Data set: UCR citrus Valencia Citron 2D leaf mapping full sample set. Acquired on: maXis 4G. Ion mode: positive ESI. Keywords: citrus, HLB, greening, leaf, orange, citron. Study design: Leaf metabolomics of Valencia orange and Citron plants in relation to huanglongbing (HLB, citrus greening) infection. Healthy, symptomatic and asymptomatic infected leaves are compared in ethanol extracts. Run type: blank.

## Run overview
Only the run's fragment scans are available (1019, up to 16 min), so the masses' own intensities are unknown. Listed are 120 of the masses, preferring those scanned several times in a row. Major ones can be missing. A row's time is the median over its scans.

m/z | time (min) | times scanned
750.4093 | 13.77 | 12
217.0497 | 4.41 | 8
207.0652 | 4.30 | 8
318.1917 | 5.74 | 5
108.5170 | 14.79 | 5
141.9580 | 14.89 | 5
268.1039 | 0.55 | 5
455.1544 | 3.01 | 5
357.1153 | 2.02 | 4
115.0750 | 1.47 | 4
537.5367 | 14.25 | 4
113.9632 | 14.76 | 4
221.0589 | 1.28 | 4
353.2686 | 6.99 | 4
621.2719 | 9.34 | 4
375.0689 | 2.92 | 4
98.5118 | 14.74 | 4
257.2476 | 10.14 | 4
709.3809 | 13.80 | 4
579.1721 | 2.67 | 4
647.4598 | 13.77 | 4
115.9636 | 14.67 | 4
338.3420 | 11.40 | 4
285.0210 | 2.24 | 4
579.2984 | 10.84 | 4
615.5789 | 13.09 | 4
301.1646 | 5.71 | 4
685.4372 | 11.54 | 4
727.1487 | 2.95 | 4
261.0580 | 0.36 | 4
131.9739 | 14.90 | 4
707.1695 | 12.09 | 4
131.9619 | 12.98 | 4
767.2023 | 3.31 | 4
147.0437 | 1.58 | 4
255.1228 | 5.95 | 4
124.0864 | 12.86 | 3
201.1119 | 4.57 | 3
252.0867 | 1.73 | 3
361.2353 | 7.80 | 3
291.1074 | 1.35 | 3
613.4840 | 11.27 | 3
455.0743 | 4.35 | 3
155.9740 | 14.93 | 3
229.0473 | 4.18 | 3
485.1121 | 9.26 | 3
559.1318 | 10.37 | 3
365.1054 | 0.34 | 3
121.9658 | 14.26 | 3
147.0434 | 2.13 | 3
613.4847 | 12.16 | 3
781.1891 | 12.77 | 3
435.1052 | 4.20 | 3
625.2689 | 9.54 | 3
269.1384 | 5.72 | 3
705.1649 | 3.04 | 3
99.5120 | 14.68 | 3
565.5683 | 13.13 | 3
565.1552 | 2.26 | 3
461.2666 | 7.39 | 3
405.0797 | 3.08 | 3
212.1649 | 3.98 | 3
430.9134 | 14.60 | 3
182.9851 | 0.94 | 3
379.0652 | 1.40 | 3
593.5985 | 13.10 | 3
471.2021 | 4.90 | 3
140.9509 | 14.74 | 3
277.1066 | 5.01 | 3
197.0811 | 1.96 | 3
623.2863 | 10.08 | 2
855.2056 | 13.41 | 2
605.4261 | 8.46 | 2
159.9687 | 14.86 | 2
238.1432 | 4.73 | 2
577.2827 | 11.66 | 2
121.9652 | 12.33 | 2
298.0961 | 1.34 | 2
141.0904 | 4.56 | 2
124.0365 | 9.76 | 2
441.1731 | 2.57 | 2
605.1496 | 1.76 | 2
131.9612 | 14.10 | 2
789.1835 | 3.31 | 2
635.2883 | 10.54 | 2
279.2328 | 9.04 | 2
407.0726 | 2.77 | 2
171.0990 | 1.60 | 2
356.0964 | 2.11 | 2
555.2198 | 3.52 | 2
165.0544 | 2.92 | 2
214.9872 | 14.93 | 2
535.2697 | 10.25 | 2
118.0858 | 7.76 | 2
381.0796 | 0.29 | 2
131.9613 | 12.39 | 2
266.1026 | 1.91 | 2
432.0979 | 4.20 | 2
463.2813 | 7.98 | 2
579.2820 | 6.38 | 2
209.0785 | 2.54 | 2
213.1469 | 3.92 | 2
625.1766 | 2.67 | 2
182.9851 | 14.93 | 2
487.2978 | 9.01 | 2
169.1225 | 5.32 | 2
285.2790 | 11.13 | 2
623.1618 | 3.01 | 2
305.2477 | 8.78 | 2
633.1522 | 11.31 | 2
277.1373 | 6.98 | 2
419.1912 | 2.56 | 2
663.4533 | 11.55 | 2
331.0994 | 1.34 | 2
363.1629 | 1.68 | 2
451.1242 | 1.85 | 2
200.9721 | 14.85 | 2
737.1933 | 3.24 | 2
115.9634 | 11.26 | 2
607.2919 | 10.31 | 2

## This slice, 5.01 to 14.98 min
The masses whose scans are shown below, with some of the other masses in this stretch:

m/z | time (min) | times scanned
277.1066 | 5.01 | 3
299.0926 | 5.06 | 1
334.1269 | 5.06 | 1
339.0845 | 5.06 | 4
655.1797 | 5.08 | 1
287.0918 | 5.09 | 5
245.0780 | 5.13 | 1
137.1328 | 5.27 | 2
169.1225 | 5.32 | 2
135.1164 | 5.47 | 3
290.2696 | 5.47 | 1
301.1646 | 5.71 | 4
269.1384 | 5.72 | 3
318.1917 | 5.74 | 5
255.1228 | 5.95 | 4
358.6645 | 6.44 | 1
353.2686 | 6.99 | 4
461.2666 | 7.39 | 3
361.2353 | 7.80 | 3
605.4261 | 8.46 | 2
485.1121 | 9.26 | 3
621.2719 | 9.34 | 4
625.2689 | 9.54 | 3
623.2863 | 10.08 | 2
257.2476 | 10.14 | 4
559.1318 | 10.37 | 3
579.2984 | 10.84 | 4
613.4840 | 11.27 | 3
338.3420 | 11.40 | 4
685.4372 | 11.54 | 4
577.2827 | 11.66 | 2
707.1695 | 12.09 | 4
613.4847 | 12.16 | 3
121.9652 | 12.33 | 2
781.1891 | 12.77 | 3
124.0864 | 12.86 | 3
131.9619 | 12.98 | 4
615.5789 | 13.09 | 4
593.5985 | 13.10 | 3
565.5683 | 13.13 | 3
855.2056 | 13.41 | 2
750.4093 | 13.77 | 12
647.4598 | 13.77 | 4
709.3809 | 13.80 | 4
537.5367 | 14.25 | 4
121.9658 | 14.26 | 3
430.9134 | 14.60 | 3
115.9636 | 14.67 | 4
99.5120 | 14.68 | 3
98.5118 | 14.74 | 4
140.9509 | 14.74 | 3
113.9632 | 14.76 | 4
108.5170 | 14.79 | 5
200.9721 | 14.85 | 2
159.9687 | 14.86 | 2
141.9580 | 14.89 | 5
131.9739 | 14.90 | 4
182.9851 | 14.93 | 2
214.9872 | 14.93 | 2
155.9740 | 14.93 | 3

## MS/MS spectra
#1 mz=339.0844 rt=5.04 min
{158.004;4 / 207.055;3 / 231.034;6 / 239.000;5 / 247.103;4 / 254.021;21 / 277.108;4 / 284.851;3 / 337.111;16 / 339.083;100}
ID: Composition C17H16NaO6+; not identified further. A better scan would help confirm this.

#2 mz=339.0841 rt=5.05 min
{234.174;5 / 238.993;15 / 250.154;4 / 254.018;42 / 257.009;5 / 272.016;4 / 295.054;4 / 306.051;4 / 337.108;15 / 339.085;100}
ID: C17H16NaO6+; most likely C17H16O6 as [M+Na]+. No structure assigned.

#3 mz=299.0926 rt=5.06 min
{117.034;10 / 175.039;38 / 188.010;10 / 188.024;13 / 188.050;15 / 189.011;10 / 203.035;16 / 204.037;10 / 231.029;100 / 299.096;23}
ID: Composition C17H15O5+; not identified further.
Possible structures for C17H16O6 [M+H-H2O]+ (probability):
  Byakangelicol, COc1c2ccoc2c(OCC2OC2(C)C)c2oc(=O)ccc12: 0.23
  Apaensin, C=C(C)C(O)COc1c2ccoc2c(OC)c2oc(=O)ccc12: 0.16
  C=C(C)C(O)COc1c2occc2c(OC)c2ccc(=O)oc12: 0.08
  other: 0.53
Annotated peaks:
  231.029 C12H7O5+ loss of C5H8
  175.039 C10H7O3+ loss of C7H8O2
  117.034 C8H5O+ loss of C9H10O4

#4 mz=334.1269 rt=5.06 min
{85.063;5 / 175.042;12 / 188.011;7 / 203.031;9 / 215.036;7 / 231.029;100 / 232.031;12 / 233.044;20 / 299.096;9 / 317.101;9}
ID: Appears at about the same time as scan 2, and the two masses fit one molecule, C17H16O6, as [M+Na]+ there and [M+NH4]+ here. Likely Byakangelicol, COc1c2ccoc2c(OCC2OC2(C)C)c2oc(=O)ccc12 or a close isomer (C17H16O6, [M+NH4]+).
Possible structures for C17H16O6 [M+NH4]+ (probability):
  Byakangelicol, COc1c2ccoc2c(OCC2OC2(C)C)c2oc(=O)ccc12: 0.39
  Isobyakangelicol, COc1c2ccoc2c(OCC(=O)C(C)C)c2oc(=O)ccc12: 0.19
  Apaensin, C=C(C)C(O)COc1c2ccoc2c(OC)c2oc(=O)ccc12: 0.11
  other: 0.31
Annotated peaks:
  317.101 C17H17O6+ loss of NH3
  233.044 C12H9O5+ loss of C5H11NO
  231.029 C12H7O5+ loss of C5H13NO
  85.063 C5H9O+

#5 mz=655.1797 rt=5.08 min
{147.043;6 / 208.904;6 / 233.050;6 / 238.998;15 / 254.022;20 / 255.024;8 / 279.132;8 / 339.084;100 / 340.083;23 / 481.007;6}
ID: Elutes with scan 4, and the two masses fit one molecule, C17H16O6, as [M+NH4]+ there and [2M+Na]+ here. Tentatively Byakangelicol, COc1c2ccoc2c(OCC2OC2(C)C)c2oc(=O)ccc12 or a related isomer (C17H16O6, [2M+Na]+). This ion alone may not settle the call.
Annotated peaks:
  279.132 C17H20NaO2+
  147.043 C9H7O2+

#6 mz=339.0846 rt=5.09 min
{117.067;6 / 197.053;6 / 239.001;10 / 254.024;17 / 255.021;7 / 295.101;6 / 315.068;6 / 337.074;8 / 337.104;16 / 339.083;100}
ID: Comes out with scan 4, and the two masses fit one molecule, C17H16O6, as [M+NH4]+ there and [M+Na]+ here. So this ion is probably C17H16NaO6+.

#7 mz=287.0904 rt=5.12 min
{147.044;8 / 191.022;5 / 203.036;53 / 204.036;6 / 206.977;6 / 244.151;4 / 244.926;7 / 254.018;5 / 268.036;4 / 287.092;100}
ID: C16H15O5+; most likely C16H14O5 as [M+H]+. No structure assigned.

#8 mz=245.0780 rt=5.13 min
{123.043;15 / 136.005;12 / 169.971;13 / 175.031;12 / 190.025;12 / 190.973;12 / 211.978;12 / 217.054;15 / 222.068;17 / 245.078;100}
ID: Best ion formula, uncertain: C12H14NaO4+. A better scan would help confirm this.

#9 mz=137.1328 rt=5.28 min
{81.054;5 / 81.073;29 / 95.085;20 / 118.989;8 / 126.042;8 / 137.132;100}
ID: Composition C10H17+; not identified further.

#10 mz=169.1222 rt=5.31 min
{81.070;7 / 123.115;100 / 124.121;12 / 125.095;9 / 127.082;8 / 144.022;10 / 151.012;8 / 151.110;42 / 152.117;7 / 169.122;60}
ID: C10H17O2+; most likely C10H16O2 as [M+H]+. No structure assigned. A better scan would help confirm this.
Possible structures for C10H16O2 [M+H]+ (probability):
  Geranic acid, CC(C)=CCCC(C)=CC(=O)O: 0.35
  CC1COC(=O)C2C(C)CCC12: 0.10
  Chrysanthemic acid, CC(C)=CC1C(C(=O)O)C1(C)C: 0.07
  2-tert-butyl-4-methyl-2,3-dihydropyran-6-one, CC1=CC(=O)OC(C(C)(C)C)C1: 0.03
  6,6-dimethyl-3-propan-2-ylideneoxan-2-one, CC(C)=C1CCC(C)(C)OC1=O: 0.03
  other: 0.42
Annotated peaks:
  169.122 C10H17O2+ precursor
  151.110 C10H15O+ loss of H2O
  125.095 C8H13O+ loss of C2H4O
  123.115 C9H15+ loss of CH2O2
  81.070 C6H9+ loss of C4H8O2

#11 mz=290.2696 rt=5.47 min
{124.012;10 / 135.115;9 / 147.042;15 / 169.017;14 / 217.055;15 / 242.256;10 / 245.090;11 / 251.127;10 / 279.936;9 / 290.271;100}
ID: Best ion formula, uncertain: C16H36NO3+. A better scan would help confirm this.

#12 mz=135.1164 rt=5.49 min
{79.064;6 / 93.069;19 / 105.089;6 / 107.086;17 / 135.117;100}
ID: Composition C10H15+; not identified further.
Annotated peaks:
  135.117 C10H15+ precursor
  107.086 C8H11+ loss of C2H4
  93.069 C7H9+ loss of C3H6

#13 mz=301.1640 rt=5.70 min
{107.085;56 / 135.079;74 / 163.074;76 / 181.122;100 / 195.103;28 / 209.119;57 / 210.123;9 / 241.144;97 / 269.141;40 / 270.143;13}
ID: C15H25O6+; most likely C15H24O6 as [M+H]+. No structure assigned.
Annotated peaks:
  241.144 C13H21O4+ loss of C2H4O2
  181.122 C11H17O2+ loss of C4H8O4
  163.074 C10H11O2+
  135.079 C9H11O+ loss of C6H14O5
  107.085 C8H11+ loss of C7H14O6

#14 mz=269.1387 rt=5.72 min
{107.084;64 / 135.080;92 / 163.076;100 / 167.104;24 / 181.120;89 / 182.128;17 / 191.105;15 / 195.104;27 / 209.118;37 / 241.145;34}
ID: Composition C14H21O5+; not identified further.
Annotated peaks:
  209.118 C12H17O3+ loss of C2H4O2
  191.105 C12H15O2+ loss of C2H6O3
  181.120 C11H17O2+ loss of C3H4O3
  163.076 C10H11O2+ loss of C4H10O3
  135.080 C9H11O+ loss of C5H10O4
  107.084 C8H11+ loss of C6H10O5

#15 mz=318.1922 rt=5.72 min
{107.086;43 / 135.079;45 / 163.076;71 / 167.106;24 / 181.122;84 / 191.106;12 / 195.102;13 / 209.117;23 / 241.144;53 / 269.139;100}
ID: Elutes with scan 13, and the two masses fit one molecule, C15H24O6, as [M+H]+ there and [M+NH4]+ here. That would make the ion C15H28NO6+.
Annotated peaks:
  269.139 C14H21O5+
  241.144 C13H21O4+ loss of C2H7NO2
  209.117 C12H17O3+
  191.106 C12H15O2+
  181.122 C11H17O2+ loss of C4H11NO4
  167.106 C10H15O2+ loss of C5H13NO4
  163.076 C10H11O2+
  135.079 C9H11O+
  107.086 C8H11+

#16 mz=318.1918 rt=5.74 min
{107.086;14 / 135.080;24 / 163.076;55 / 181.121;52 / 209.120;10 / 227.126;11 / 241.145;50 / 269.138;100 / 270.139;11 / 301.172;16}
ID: Comes out with scan 13, and the two masses fit one molecule, C15H24O6, as [M+H]+ there and [M+NH4]+ here. The ion is then C15H28NO6+.
Annotated peaks:
  269.138 C14H21O5+
  227.126 C12H19O4+ loss of C3H9NO2
  181.121 C11H17O2+ loss of C4H11NO4
  163.076 C10H11O2+
  135.080 C9H11O+
  107.086 C8H11+

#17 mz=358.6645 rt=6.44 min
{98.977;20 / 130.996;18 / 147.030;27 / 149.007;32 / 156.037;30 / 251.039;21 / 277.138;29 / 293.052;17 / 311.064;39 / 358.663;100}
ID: No annotation.

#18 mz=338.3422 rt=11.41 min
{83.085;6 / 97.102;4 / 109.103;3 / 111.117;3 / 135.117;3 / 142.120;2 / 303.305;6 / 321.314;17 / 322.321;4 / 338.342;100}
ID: C22H44NO+; most likely C22H43NO as [M+H]+. No structure assigned.
Annotated peaks:
  338.342 C22H44NO+ precursor
  321.314 C22H41O+ loss of NH3
  303.305 C22H39+ loss of H2O + NH3
  135.117 C10H15+
  111.117 C8H15+
  97.102 C7H13+
  83.085 C6H11+

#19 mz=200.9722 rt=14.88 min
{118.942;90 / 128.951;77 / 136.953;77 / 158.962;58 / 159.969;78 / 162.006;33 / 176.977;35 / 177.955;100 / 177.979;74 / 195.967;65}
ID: Best ion formula, uncertain: C9H3ClNaO2+. A better scan would help confirm this. Much of the strong signal is not assigned to this ion.

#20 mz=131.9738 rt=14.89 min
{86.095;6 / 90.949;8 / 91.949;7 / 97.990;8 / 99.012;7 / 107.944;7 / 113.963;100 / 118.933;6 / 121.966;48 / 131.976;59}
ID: Likely inorganic or metal-containing ion.

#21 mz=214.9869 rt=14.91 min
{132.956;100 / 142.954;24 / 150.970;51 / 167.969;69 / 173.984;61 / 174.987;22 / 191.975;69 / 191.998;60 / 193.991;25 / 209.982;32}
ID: Likely inorganic or metal-containing ion. A better scan would help confirm this.

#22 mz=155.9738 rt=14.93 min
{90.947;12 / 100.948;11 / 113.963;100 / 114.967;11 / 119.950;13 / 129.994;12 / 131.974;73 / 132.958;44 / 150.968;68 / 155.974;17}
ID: Likely inorganic or metal-containing ion.

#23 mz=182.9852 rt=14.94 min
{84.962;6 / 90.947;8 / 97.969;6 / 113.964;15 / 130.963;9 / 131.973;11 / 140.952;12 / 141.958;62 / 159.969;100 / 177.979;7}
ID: Likely inorganic or metal-containing ion.

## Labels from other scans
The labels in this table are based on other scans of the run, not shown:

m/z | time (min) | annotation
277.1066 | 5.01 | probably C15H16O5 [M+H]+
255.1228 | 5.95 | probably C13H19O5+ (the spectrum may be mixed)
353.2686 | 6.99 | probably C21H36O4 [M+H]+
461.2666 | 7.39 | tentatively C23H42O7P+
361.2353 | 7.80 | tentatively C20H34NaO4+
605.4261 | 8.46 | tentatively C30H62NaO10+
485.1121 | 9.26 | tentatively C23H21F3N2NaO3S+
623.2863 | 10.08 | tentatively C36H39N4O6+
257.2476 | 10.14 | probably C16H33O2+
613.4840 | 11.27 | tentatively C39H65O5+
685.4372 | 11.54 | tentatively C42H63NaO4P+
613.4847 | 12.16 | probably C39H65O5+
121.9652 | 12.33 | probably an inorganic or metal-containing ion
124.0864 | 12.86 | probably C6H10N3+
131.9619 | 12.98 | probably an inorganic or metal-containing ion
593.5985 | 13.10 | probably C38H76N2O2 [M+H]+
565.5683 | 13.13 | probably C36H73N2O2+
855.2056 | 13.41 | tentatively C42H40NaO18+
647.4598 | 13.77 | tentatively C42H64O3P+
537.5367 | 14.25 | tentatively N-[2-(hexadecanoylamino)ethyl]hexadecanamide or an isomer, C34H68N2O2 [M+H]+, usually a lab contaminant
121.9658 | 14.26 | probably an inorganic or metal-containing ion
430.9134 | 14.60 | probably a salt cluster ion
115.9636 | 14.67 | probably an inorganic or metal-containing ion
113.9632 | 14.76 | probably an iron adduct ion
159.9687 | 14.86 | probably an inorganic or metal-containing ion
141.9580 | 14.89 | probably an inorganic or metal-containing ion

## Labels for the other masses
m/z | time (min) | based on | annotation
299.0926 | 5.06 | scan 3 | C17H15O5+
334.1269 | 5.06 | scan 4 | likely Byakangelicol or an isomer, C17H16O6 [M+NH4]+
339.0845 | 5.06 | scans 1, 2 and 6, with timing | probably [M+Na]+ of the molecule that gives 334.1269 (likely Byakangelicol or an isomer)
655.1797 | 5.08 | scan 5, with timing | probably [2M+Na]+ of the molecule that gives 334.1269 (likely Byakangelicol or an isomer)
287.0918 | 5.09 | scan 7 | probably C16H14O5 [M+H]+
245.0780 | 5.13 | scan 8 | tentatively C12H14NaO4+
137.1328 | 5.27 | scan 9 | probably C10H17+
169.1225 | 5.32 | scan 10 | probably C10H16O2 [M+H]+
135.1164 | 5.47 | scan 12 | C10H15+
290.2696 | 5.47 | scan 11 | tentatively C16H36NO3+
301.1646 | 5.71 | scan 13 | probably C15H24O6 [M+H]+
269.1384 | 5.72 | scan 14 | C14H21O5+
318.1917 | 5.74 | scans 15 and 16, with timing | probably [M+NH4]+ of the molecule that gives 301.1646 (C15H24O6)
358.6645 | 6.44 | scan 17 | unassigned
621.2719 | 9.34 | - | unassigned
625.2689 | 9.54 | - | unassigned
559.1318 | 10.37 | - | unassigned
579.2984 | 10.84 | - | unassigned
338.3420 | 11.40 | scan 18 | probably C22H43NO [M+H]+
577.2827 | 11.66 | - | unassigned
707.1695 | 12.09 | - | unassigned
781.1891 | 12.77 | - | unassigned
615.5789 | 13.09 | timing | probably [M+Na]+ of the molecule that gives 593.5985 (C38H76N2O2)
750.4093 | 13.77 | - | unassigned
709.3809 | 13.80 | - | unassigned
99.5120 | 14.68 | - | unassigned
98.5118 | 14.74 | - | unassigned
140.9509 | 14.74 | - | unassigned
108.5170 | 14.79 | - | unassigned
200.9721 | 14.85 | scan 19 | tentatively C9H3ClNaO2+ (the spectrum may be mixed)
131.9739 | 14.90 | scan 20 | probably an inorganic or metal-containing ion
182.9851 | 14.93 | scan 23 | probably an inorganic or metal-containing ion
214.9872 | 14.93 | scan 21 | probably an inorganic or metal-containing ion
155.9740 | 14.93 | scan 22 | probably an inorganic or metal-containing ion

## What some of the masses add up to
- At 5.06 min, 3 masses probably come from one molecule, likely Byakangelicol or an isomer (C17H16O6): 334.1269 [M+NH4]+, 339.0845 [M+Na]+ and 655.1797 [2M+Na]+.
- At 5.71 min, 2 masses probably come from one molecule, C15H24O6: 301.1646 [M+H]+ and 318.1917 [M+NH4]+.
- At 13.10 min, 2 masses probably come from one molecule, C38H76N2O2: 593.5985 [M+H]+ and 615.5789 [M+Na]+.